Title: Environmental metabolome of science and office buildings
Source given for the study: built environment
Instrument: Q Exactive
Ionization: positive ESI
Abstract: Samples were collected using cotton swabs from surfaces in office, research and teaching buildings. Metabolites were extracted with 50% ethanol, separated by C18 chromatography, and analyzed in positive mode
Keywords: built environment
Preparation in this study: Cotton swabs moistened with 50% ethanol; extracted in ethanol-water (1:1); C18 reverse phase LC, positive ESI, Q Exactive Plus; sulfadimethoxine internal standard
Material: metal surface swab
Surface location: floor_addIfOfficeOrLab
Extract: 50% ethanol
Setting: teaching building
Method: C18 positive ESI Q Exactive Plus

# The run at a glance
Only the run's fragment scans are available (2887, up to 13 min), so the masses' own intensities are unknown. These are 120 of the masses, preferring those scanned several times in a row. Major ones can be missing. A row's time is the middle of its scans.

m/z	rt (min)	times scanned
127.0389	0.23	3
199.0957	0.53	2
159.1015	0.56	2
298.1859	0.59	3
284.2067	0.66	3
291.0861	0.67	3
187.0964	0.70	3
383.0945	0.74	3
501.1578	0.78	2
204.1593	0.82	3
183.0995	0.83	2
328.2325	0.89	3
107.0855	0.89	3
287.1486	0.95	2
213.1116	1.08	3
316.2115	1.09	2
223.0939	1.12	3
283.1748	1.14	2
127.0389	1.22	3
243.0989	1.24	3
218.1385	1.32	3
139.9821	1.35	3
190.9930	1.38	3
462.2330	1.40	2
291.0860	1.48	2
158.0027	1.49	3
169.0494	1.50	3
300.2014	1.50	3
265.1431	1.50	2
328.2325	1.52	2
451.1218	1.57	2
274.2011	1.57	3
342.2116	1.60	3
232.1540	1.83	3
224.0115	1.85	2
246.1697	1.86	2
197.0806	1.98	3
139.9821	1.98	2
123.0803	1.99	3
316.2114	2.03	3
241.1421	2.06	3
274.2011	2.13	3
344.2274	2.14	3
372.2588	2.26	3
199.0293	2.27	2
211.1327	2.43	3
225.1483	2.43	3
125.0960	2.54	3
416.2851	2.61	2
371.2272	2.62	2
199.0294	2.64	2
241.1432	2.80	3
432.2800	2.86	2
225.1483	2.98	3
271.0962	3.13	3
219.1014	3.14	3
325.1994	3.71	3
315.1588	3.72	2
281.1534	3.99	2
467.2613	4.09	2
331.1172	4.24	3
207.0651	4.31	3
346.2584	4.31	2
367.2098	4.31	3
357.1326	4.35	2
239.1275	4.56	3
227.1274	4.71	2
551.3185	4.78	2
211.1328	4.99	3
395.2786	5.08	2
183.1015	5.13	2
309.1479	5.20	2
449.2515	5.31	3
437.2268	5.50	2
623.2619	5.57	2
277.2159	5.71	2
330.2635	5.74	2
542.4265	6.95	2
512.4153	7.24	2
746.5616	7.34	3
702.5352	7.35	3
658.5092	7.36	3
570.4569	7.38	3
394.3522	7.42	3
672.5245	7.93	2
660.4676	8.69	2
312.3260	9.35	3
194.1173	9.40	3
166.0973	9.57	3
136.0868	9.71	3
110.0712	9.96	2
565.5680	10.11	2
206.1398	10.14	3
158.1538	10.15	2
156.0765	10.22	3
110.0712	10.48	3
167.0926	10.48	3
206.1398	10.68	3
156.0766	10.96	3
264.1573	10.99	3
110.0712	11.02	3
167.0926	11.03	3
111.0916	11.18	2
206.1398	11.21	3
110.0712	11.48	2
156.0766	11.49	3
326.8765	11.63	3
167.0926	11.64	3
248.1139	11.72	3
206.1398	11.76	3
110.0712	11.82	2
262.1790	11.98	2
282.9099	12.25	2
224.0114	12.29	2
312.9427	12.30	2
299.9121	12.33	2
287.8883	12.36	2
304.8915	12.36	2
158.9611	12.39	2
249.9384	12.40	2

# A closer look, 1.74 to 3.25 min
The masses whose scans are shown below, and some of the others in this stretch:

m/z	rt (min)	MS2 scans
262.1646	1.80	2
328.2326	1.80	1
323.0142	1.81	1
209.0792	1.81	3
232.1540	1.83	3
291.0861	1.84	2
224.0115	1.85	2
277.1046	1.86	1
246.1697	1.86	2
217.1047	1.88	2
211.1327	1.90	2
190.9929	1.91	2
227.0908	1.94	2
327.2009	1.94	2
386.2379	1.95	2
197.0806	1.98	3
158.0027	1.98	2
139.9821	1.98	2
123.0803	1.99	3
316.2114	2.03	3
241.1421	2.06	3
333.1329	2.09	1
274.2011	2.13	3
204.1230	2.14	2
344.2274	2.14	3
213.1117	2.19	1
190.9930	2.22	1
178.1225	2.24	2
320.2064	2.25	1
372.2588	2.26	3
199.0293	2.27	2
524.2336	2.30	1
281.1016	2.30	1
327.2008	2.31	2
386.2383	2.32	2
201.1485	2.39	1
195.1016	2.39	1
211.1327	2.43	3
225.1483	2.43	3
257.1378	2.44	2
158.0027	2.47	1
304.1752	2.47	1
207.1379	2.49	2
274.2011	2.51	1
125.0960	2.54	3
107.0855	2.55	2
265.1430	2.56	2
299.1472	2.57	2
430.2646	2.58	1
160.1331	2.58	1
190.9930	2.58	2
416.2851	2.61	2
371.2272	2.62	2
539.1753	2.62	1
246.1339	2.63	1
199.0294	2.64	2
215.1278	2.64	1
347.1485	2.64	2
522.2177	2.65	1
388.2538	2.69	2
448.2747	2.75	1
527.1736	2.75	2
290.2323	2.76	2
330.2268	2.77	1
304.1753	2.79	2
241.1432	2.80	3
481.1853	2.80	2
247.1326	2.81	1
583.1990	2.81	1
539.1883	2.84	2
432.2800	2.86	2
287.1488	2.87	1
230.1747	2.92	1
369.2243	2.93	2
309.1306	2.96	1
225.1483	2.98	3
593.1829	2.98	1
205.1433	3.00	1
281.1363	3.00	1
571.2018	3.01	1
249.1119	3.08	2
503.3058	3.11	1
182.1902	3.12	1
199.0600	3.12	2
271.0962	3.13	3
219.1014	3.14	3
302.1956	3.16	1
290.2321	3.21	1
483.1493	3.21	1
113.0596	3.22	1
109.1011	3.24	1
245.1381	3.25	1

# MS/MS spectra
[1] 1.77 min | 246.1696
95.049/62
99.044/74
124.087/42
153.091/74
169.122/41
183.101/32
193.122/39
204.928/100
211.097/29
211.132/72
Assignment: Ion formula C12H24NO4+; adduct and structure open.
Fragment ions:
- 211.132 C12H19O3+
- 193.122 C12H17O2+
- 183.101 C10H15O3+
- 169.122 C10H17O2+
- 153.091 C9H13O2+
- 99.044 C5H7O2+
- 95.049 C6H7O+

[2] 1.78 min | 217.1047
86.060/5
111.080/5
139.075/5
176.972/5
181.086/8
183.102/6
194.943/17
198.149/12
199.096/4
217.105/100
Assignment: Ion formula probably C8H18NaO5+. The call may need more than this one scan.

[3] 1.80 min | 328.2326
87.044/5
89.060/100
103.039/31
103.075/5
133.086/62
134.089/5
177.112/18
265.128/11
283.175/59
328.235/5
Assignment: [M+NH4]+ of C14H30O7; best candidate, uncertain: CCOCCOCCOCCOCCOCCOCCO. Likely class: Organooxygen compounds.
Possible structures for C14H30O7 [M+NH4]+ (probability):
- CCOCCOCCOCCOCCOCCOCCO, p=0.60
- something else, p=0.40
Fragment ions:
- 328.235 precursor
- 283.175 C12H27O7+
- 177.112 C8H17O4+
- 133.086 C6H13O3+
- 103.075 C5H11O2+
- 103.039 C4H7O3+
- 89.060 C4H9O2+
- 87.044 C4H7O2+

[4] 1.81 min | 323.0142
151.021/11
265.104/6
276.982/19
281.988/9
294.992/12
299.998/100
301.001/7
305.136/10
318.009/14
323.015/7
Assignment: Likely iron adduct ion: FeC12H15N2O3S+.

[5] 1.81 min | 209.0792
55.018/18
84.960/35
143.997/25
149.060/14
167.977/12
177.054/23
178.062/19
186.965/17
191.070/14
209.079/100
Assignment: Ion formula probably C9H14NaO4+. Another ion of the same compound would help confirm this. Some main peaks are unassigned, so the spectrum may be mixed.

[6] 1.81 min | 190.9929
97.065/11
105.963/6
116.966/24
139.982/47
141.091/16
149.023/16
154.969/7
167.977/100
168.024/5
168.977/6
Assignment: Reads as inorganic or metal-containing ion.

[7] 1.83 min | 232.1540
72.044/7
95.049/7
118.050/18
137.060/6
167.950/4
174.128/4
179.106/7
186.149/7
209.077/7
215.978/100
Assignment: Ion formula probably C11H22NO4+. Some main peaks are unassigned, so the spectrum may be mixed.

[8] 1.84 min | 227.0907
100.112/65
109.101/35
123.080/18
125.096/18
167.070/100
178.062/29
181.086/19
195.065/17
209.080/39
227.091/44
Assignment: C11H15O5+; most likely C11H14O5 as [M+H]+. No structure assigned.
Fragment ions:
- 227.091 precursor
- 209.080 C11H13O4+
- 195.065 C10H11O4+
- 181.086 C10H13O3+
- 178.062 C10H10O3+•
- 167.070 C9H11O3+
- 125.096 C8H13O+
- 123.080 C8H11O+
- 109.101 C8H13+

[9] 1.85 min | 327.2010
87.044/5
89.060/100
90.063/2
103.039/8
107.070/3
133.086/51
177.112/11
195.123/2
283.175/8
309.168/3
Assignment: C14H30O8, seen as [M+H]+; assigned to heptaethylene glycol, OCCOCCOCCOCCOCCOCCOCCO. Likely class: Organooxygen compounds.
Possible structures for C14H30O8 [M+H]+ (probability):
- heptaethylene glycol, OCCOCCOCCOCCOCCOCCOCCO, p=0.98
- something else, p=0.02
Fragment ions:
- 283.175 C12H27O7+
- 177.112 C8H17O4+ (piece *CCOCCOCCOCCO)
- 133.086 C6H13O3+ (piece *CCOCCOCCO)
- 103.039 C4H7O3+
- 89.060 C4H9O2+ (piece *CCOCCO)
- 87.044 C4H7O2+

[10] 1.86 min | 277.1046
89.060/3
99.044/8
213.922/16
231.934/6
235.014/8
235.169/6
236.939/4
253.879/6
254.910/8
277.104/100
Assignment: Ion formula probably C13H18NaO5+. This scan alone may not settle the call.

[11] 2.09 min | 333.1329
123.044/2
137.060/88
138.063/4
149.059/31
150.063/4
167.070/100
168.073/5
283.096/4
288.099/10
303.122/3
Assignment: Ion formula C18H21O6+; adduct and structure open.
Fragment ions:
- 167.070 C9H11O3+
- 149.059 C9H9O2+
- 137.060 C8H9O2+

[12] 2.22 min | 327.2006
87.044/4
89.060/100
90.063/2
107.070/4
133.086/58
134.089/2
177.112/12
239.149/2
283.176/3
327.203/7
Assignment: Ion formula C14H31O8+; adduct and structure open. Likely class: Organooxygen compounds.
Fragment ions:
- 327.203 precursor
- 177.112 C8H17O4+
- 133.086 C6H13O3+
- 89.060 C4H9O2+

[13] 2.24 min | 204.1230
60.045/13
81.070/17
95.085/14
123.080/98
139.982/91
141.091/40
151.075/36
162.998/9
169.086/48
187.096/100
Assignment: C9H18NO4+; most likely C9H14O4 as [M+NH4]+. No structure assigned.
Fragment ions:
- 187.096 C9H15O4+
- 169.086 C9H13O3+
- 151.075 C9H11O2+
- 141.091 C8H13O2+
- 123.080 C8H11O+
- 95.085 C7H11+
- 81.070 C6H9+

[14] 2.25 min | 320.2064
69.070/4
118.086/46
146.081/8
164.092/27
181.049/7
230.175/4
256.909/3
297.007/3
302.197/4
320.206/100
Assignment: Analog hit: 3-hydroxynonanoyl threonine | CCCCCCC(O)CC(=O)NC(C(=O)O)C(C)O | [M+H]+ | delta +44.0262 | +C2H4O. Formula C15H29NO6, [M+H]+. The scaffold is a hypothesis.
Fragment ions:
- 320.206 precursor
- 230.175 C12H24NO3+
- 164.092 C6H14NO4+
- 146.081 C6H12NO3+
- 118.086 C5H12NO2+
- 69.070 C5H9+

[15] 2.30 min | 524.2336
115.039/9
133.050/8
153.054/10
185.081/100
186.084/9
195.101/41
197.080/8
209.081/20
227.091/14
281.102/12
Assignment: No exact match. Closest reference: Kelampayoside A, COc1cc(OC2OC(COC3OCC(O)(CO)C3O)C(O)C(O)C2O)cc(OC)c1OC ([M+NH4]+ 496.2025), shifted by +28.0313 (+C2H4). So [M+NH4]+ of C22H34O13. The scaffold is a hypothesis.
Fragment ions:
- 281.102 C14H17O6+
- 227.091 C11H15O5+
- 209.081 C11H13O4+
- 197.080 C10H13O4+
- 195.101 C11H15O3+
- 185.081 C9H13O4+
- 153.054 C8H9O3+
- 133.050 C5H9O4+
- 115.039 C5H7O3+

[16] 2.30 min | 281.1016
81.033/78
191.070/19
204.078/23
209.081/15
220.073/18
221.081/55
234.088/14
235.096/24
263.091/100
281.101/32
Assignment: Ion formula C14H17O6+; adduct and structure open.
Fragment ions:
- 281.101 precursor
- 263.091 C14H15O5+
- 235.096 C13H15O4+
- 234.088 C13H14O4+•
- 221.081 C12H13O4+
- 220.073 C12H12O4+•
- 209.081 C11H13O4+
- 204.078 C12H12O3+•
- 191.070 C11H11O3+
- 81.033 C5H5O+

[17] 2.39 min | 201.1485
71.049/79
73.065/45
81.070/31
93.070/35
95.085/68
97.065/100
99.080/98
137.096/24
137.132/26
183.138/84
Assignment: Ion formula C11H21O3+; adduct and structure open.
Fragment ions:
- 183.138 C11H19O2+
- 137.132 C10H17+
- 137.096 C9H13O+
- 99.080 C6H11O+
- 97.065 C6H9O+
- 95.085 C7H11+
- 93.070 C7H9+
- 81.070 C6H9+
- 73.065 C4H9O+
- 71.049 C4H7O+

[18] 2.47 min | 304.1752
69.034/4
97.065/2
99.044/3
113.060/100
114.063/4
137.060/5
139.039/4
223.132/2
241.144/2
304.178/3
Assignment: Ion formula C14H26NO6+; adduct and structure open.
Fragment ions:
- 304.178 precursor
- 139.039 C7H7O3+
- 137.060 C8H9O2+
- 113.060 C6H9O2+
- 69.034 C4H5O+

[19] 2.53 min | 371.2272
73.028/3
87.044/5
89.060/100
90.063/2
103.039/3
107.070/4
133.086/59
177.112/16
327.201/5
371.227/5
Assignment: Ion formula C16H35O9+; adduct and structure open. Likely class: Organooxygen compounds.
Fragment ions:
- 371.227 precursor
- 327.201 C14H31O8+
- 177.112 C8H17O4+
- 133.086 C6H13O3+
- 89.060 C4H9O2+
- 87.044 C4H7O2+

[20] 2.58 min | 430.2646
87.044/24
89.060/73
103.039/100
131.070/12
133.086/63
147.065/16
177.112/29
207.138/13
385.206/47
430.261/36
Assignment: C18H40NO10+; most likely C18H36O10 as [M+NH4]+. No structure assigned.
Possible structures for C18H36O10 [M+NH4]+ (probability):
- CCOC(=O)COCCOCCOCCOCCOCCOCCOCCO, p=0.35
- COC(=O)CCOCCOCCOCCOCCOCCOCCOCCO, p=0.13
- something else, p=0.52
Fragment ions:
- 430.261 precursor
- 385.206 C16H33O10+
- 207.138 C13H19O2+
- 177.112 C8H17O4+
- 147.065 C6H11O4+
- 133.086 C6H13O3+
- 131.070 C6H11O3+
- 103.039 C4H7O3+
- 89.060 C4H9O2+
- 87.044 C4H7O2+

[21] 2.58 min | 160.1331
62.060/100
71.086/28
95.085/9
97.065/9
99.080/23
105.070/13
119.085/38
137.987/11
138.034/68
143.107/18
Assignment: Ion formula C8H18NO2+; adduct and structure open.
Fragment ions:
- 143.107 C8H15O2+
- 99.080 C6H11O+
- 97.065 C6H9O+
- 95.085 C7H11+
- 71.086 C5H11+
- 62.060 C2H8NO+

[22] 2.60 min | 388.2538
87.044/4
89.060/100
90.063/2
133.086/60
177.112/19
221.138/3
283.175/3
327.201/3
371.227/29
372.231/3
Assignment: C16H34O9, seen as [M+NH4]+; assigned to Octaethylene glycol, OCCOCCOCCOCCOCCOCCOCCOCCO. Likely class: Organooxygen compounds.
Possible structures for C16H34O9 [M+NH4]+ (probability):
- Octaethylene glycol, OCCOCCOCCOCCOCCOCCOCCOCCO, p=0.91
- something else, p=0.09
Fragment ions:
- 371.227 C16H35O9+
- 177.112 C8H17O4+ (piece *CCOCCOCCOCCO)
- 133.086 C6H13O3+ (piece *CCOCCOCCO)
- 89.060 C4H9O2+ (piece *CCOCCO)

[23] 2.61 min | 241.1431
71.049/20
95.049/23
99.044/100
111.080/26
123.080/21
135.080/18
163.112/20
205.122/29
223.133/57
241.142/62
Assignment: Ion formula C13H21O4+; adduct and structure open.
Possible structures for C13H20O4 [M+H]+ (probability):
- tridecane-2,5,8,11-tetrone, CCC(=O)CCC(=O)CCC(=O)CCC(C)=O, p=0.10
- tridecane-2,5,8,12-tetrone, CC(=O)CCCC(=O)CCC(=O)CCC(C)=O, p=0.06
- tridecane-2,5,9,12-tetrone, CC(=O)CCC(=O)CCCC(=O)CCC(C)=O, p=0.06
- something else, p=0.78
Fragment ions:
- 241.142 precursor
- 223.133 C13H19O3+
- 205.122 C13H17O2+
- 163.112 C11H15O+
- 135.080 C9H11O+
- 123.080 C8H11O+
- 111.080 C7H11O+
- 99.044 C5H7O2+
- 95.049 C6H7O+
- 71.049 C4H7O+

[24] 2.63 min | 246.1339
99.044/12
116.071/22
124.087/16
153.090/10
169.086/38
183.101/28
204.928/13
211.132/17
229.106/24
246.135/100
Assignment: Ion formula C11H20NO5+; adduct and structure open.
Fragment ions:
- 246.135 precursor
- 229.106 C11H17O5+
- 183.101 C10H15O3+
- 169.086 C9H13O3+
- 153.090 C9H13O2+
- 99.044 C5H7O2+

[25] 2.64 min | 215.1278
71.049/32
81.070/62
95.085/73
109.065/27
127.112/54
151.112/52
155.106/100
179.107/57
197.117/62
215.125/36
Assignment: Ion formula C11H19O4+; adduct and structure open.
Fragment ions:
- 197.117 C11H17O3+
- 179.107 C11H15O2+
- 155.106 C9H15O2+
- 151.112 C10H15O+
- 127.112 C8H15O+
- 109.065 C7H9O+
- 95.085 C7H11+
- 81.070 C6H9+
- 71.049 C4H7O+

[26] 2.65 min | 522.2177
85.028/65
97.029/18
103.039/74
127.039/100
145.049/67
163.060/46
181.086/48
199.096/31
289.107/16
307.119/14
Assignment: C22H36NO13+; most likely C22H32O13 as [M+NH4]+. No structure assigned.
Fragment ions:
- 199.096 C10H15O4+
- 181.086 C10H13O3+
- 163.060 C6H11O5+
- 145.049 C6H9O4+
- 127.039 C6H7O3+
- 103.039 C4H7O3+
- 97.029 C5H5O2+
- 85.028 C4H5O2+

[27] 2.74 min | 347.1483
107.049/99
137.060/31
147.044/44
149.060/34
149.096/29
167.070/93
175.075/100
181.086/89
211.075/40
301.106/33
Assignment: Ion formula C19H23O6+; adduct and structure open.
Fragment ions:
- 301.106 C17H17O5+
- 211.075 C14H11O2+
- 181.086 C10H13O3+
- 175.075 C11H11O2+
- 167.070 C9H11O3+
- 149.096 C10H13O+
- 149.060 C9H9O2+
- 147.044 C9H7O2+
- 137.060 C8H9O2+
- 107.049 C7H7O+

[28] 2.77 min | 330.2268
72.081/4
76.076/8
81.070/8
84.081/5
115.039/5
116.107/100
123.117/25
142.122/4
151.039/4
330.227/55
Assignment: C17H32NO5+; most likely C17H31NO5 as [M+H]+. No structure assigned. Likely class: Fatty Acyls.
Possible structures for C17H31NO5 [M+H]+ (probability):
- COCCN1C(C)(C)CC(OC(=O)CCCC(=O)O)CC1(C)C (in silico), p=0.09
- COCCN1C(C)(C)CC(OC(=O)CCC(=O)OC)CC1(C)C (in silico), p=0.06
- something else, p=0.85
Fragment ions:
- 330.227 precursor
- 151.039 C8H7O3+
- 142.122 C8H16NO+
- 123.117 C9H15+
- 116.107 C6H14NO+
- 115.039 C5H7O3+
- 84.081 C5H10N+
- 81.070 C6H9+
- 76.076 C3H10NO+

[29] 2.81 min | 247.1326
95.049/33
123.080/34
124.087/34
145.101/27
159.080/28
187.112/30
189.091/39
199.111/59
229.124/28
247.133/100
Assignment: Ion formula C15H19O3+; adduct and structure open.
Fragment ions:
- 247.133 precursor
- 199.111 C14H15O+
- 189.091 C12H13O2+
- 187.112 C13H15O+
- 159.080 C11H11O+
- 145.101 C11H13+
- 123.080 C8H11O+
- 95.049 C6H7O+

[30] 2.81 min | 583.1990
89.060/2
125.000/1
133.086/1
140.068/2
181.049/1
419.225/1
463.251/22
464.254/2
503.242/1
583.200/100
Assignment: By mass alone: 133.086 C6H13O3+, 89.060 C4H9O2+.

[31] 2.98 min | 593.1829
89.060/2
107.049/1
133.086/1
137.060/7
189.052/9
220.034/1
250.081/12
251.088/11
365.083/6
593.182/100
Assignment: C26H34NaO14+; most likely C26H34O14 as [M+Na]+. No structure assigned.
Possible structures for C26H34O14 [M+Na]+ (probability):
- COc1cc(C(=O)OCC2OC(Oc3c(OC)cc(CC(O)CO)cc3OC)C(O)C(O)C2O)cc(OC)c1O (in silico), p=0.13
- something else, p=0.87
Fragment ions:
- 593.182 precursor
- 365.083 C15H18NaO9+
- 251.088 C11H16NaO5+
- 250.081 C11H15NaO5+•
- 189.052 C9H10NaO3+
- 137.060 C8H9O2+
- 133.086 C6H13O3+
- 107.049 C7H7O+
- 89.060 C4H9O2+

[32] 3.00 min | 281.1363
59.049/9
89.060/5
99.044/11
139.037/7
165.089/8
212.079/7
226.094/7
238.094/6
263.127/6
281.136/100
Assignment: Neutral losses: H2O to 263.127. By mass alone: 99.044 C5H7O2+, 89.060 C4H9O2+, 59.049 C3H7O+.

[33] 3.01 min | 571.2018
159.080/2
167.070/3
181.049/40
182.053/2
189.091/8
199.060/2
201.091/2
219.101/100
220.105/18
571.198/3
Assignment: Elutes with scan 31, and together they fit one molecule, C26H34O14, as [M+Na]+ there and [M+H]+ here. That would make the ion C26H35O14+.
Fragment ions:
- 571.198 precursor
- 219.101 C13H15O3+
- 189.091 C12H13O2+
- 181.049 C9H9O4+

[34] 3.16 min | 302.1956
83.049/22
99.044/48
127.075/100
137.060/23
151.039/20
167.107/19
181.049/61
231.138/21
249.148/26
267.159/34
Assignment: C15H28NO5+; most likely C15H24O5 as [M+NH4]+. No structure assigned.
Fragment ions:
- 267.159 C15H23O4+
- 249.148 C15H21O3+
- 231.138 C15H19O2+
- 167.107 C10H15O2+
- 151.039 C8H7O3+
- 137.060 C8H9O2+
- 127.075 C7H11O2+
- 99.044 C5H7O2+
- 83.049 C5H7O+

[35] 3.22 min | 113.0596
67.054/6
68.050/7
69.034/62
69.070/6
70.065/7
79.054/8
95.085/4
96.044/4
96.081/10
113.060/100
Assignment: Neutral losses: CH2O2 to 67.054. By mass alone: 79.054 C6H7+, 69.070 C5H9+, 69.034 C4H5O+, 68.050 C4H6N+, 67.054 C5H7+.

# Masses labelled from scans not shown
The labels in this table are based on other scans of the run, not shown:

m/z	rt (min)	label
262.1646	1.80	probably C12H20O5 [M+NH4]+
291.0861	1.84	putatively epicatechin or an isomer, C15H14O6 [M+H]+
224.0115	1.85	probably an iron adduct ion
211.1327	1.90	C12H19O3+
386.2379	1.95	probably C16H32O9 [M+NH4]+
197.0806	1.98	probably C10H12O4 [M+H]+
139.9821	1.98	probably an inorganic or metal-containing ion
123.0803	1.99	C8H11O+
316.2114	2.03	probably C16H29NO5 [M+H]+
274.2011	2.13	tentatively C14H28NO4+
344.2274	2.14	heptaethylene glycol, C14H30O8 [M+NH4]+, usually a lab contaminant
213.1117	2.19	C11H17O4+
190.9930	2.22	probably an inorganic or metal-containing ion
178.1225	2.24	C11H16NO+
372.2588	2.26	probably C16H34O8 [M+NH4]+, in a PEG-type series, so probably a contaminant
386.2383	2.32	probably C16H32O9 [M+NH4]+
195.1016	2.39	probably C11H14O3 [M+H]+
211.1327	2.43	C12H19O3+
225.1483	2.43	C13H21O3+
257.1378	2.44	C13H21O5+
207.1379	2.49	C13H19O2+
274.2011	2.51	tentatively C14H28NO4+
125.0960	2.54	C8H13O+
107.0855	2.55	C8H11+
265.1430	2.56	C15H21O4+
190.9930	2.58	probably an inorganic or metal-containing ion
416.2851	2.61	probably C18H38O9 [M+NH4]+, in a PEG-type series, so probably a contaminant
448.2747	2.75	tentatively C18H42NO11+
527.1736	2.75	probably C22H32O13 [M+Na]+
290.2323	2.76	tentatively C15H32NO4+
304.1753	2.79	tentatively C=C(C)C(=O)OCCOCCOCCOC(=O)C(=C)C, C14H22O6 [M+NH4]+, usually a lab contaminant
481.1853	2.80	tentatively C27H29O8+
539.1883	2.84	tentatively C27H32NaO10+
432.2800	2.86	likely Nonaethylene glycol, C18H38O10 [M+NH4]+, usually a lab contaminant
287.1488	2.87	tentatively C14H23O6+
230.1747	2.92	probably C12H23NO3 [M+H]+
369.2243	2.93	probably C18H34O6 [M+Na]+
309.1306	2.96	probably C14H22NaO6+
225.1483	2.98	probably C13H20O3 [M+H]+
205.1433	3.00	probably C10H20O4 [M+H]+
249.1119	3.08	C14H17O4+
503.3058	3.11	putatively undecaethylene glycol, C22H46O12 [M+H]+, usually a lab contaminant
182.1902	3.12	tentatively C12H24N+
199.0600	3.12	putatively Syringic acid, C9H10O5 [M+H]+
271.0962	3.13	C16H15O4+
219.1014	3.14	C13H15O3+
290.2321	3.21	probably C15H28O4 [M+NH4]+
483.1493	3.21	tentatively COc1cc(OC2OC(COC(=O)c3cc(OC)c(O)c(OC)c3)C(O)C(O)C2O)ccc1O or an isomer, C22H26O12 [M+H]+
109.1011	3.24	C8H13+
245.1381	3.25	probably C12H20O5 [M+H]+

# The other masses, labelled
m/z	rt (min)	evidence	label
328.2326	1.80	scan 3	tentatively CCOCCOCCOCCOCCOCCOCCO, C14H30O7 [M+NH4]+, usually a lab contaminant
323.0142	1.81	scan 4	probably an iron adduct ion
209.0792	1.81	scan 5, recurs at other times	tentatively C9H14NaO4+ (the spectrum may be mixed) (perhaps background, or a peak's tail)
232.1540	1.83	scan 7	tentatively C11H22NO4+ (the spectrum may be mixed)
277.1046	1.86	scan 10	tentatively C13H18NaO5+
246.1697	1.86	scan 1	C12H24NO4+
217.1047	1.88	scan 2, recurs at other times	tentatively C8H18NaO5+ (perhaps background, or a peak's tail)
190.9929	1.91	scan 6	probably an inorganic or metal-containing ion
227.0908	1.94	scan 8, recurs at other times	probably C11H14O5 [M+H]+ (perhaps background, or a peak's tail)
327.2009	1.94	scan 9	heptaethylene glycol, C14H30O8 [M+H]+, usually a lab contaminant
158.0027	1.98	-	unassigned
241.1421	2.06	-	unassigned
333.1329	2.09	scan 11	C18H21O6+
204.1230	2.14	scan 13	probably C9H14O4 [M+NH4]+
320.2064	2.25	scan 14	probably C15H29NO6 [M+H]+
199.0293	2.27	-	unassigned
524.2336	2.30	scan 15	probably C22H34O13 [M+NH4]+
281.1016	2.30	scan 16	C14H17O6+
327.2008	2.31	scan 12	C14H31O8+, in a PEG-type series, so probably a contaminant
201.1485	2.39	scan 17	C11H21O3+
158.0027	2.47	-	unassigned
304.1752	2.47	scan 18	C14H26NO6+
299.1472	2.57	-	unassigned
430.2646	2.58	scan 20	probably C18H36O10 [M+NH4]+
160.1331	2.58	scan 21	C8H18NO2+
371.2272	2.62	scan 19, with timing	probably [M+H]+ of the molecule that gives 388.2538 (Octaethylene glycol), usually a lab contaminant
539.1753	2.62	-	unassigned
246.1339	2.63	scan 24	C11H20NO5+
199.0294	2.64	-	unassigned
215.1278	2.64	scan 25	C11H19O4+
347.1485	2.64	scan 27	C19H23O6+
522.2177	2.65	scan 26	probably C22H32O13 [M+NH4]+
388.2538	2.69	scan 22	Octaethylene glycol, C16H34O9 [M+NH4]+, usually a lab contaminant
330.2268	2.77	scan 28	probably C17H31NO5 [M+H]+
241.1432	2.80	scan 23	C13H21O4+
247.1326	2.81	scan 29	C15H19O3+
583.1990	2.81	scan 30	unassigned
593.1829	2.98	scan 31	probably C26H34O14 [M+Na]+
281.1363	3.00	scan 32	unassigned
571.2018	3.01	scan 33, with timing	probably [M+H]+ of the molecule that gives 593.1829 (C26H34O14)
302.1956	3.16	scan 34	probably C15H24O5 [M+NH4]+
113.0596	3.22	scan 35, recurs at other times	unassigned (perhaps background, or a peak's tail)

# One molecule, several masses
- At 2.69 min, 2 masses probably come from one molecule, Octaethylene glycol (C16H34O9), usually a lab contaminant: 388.2538 [M+NH4]+ and 371.2272 [M+H]+.
- At 2.98 min, 2 masses probably come from one molecule, C26H34O14: 593.1829 [M+Na]+ and 571.2018 [M+H]+.